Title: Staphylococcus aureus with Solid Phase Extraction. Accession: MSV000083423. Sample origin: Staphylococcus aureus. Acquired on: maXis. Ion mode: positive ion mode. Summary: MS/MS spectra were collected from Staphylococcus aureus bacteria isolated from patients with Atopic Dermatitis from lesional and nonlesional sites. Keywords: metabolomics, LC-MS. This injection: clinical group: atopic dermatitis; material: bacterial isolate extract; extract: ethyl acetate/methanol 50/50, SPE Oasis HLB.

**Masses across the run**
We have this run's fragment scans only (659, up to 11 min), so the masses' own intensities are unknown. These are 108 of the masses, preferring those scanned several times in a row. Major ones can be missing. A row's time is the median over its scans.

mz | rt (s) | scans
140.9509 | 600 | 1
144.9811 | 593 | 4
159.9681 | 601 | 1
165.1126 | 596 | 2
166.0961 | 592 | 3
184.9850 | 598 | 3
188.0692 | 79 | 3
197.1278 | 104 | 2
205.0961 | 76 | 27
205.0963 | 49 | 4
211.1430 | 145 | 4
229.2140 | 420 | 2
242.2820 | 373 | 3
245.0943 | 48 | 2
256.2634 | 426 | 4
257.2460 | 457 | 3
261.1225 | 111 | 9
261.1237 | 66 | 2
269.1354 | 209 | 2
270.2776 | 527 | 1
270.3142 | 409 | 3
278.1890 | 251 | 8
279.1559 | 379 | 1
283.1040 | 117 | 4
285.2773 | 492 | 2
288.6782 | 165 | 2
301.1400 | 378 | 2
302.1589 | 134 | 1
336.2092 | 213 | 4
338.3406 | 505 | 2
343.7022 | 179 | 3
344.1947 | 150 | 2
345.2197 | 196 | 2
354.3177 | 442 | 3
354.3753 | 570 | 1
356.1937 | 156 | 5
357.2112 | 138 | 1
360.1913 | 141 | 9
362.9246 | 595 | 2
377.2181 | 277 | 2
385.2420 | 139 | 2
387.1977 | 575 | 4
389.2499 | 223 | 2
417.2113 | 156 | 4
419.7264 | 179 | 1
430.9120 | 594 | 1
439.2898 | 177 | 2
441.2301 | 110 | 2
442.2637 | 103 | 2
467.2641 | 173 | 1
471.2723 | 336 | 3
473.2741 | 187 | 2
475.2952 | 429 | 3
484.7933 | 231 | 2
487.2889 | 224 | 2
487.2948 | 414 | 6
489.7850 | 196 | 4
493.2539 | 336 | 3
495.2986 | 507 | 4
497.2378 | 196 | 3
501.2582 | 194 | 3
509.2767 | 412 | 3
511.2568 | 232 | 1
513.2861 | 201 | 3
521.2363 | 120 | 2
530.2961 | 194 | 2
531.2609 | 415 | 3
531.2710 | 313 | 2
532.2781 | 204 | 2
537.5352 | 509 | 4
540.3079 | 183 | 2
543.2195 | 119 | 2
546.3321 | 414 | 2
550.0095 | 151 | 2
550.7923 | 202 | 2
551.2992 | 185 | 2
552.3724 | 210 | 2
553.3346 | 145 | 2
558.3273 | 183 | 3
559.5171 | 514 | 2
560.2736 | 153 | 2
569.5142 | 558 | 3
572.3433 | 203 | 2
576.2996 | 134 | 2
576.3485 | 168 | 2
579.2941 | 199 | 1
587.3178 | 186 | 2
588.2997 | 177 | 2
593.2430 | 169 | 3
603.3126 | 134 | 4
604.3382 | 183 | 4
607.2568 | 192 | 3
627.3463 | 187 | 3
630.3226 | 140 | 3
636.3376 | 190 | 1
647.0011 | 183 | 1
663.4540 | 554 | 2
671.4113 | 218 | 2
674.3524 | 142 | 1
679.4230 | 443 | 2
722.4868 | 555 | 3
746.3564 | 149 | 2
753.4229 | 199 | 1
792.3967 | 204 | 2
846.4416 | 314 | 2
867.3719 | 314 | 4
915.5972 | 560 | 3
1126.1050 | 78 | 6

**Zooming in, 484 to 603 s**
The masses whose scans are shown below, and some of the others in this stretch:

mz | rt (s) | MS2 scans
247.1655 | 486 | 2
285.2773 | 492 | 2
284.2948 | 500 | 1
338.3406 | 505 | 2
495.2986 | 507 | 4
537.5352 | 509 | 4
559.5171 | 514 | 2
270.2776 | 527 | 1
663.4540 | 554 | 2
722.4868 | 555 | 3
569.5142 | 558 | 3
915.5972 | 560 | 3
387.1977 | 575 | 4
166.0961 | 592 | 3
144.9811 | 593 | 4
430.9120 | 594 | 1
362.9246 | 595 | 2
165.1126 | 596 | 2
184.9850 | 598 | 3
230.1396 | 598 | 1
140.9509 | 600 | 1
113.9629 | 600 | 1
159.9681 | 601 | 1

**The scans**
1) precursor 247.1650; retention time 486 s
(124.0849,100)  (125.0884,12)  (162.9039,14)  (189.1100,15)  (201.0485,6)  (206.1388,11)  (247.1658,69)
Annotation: Best ion formula, uncertain: C12H19N6+. This scan alone may not settle the call.
Peak assignments:
  247.1658 C12H19N6+ (precursor)
  206.1388 C10H16N5+ (C2H3N lost)
  124.0849 C6H10N3+

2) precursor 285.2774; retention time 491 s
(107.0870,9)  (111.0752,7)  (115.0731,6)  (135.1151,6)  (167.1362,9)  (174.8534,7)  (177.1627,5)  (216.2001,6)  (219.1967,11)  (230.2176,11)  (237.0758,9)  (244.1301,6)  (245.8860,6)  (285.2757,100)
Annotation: The ion is C18H37O2+. This scan alone may not settle the call.

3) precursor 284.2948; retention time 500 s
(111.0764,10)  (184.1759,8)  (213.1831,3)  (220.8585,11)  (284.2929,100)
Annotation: Best ion formula, uncertain: C18H38NO+.

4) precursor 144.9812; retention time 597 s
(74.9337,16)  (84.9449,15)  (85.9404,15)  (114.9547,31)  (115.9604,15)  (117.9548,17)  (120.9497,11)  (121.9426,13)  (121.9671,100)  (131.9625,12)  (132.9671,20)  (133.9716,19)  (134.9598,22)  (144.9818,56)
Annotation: Best ion formula, uncertain: C5H2N2NaS+. This scan alone may not settle the call. Much of the strong signal is not assigned to this ion.

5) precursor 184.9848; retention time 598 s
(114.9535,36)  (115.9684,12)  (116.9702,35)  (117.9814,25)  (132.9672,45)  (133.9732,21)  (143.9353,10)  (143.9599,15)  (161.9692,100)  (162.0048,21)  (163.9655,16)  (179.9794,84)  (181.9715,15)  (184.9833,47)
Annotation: Likely inorganic or metal-containing ion.

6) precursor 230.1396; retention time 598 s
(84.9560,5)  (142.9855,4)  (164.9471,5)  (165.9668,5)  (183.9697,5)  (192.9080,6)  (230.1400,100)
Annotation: Best ion formula, uncertain: C12H16N5+. This ion alone may not settle the call.

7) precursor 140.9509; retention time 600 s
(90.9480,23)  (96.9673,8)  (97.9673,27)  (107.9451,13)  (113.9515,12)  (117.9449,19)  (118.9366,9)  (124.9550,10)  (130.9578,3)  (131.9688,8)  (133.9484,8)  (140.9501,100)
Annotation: Likely inorganic or metal-containing ion. This scan alone may not settle the call.

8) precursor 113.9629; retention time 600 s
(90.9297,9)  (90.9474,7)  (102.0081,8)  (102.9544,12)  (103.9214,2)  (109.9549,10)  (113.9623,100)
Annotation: Reads as iron adduct ion (FeC2H4NO+). This scan alone may not settle the call.

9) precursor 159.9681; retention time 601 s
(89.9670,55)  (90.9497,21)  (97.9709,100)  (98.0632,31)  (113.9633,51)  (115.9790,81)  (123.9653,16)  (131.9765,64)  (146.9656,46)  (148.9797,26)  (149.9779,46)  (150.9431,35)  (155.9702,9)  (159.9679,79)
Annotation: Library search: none. No formula scored well. Mass differences fit CO2 to 115.9790, CH2O2 to 113.9633.

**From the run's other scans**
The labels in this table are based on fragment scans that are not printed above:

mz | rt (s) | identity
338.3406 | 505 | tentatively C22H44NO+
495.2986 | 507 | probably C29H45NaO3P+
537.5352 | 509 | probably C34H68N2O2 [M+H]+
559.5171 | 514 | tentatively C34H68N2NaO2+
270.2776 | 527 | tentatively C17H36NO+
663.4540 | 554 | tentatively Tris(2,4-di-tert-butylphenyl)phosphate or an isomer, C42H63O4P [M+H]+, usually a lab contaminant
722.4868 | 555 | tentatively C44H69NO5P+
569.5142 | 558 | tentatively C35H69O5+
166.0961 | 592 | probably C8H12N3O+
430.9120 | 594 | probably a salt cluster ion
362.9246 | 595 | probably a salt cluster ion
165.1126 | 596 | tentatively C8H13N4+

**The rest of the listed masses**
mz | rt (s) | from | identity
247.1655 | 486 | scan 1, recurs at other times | tentatively C12H19N6+ (perhaps background, or a peak's tail)
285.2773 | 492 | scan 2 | probably C18H37O2+
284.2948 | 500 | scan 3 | tentatively C18H38NO+
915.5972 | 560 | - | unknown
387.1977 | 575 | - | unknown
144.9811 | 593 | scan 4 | tentatively C5H2N2NaS+ (the spectrum may be mixed)
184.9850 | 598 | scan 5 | probably an inorganic or metal-containing ion
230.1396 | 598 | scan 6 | tentatively C12H16N5+
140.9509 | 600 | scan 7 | probably an inorganic or metal-containing ion
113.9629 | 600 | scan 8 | probably an iron adduct ion
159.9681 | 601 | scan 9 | unknown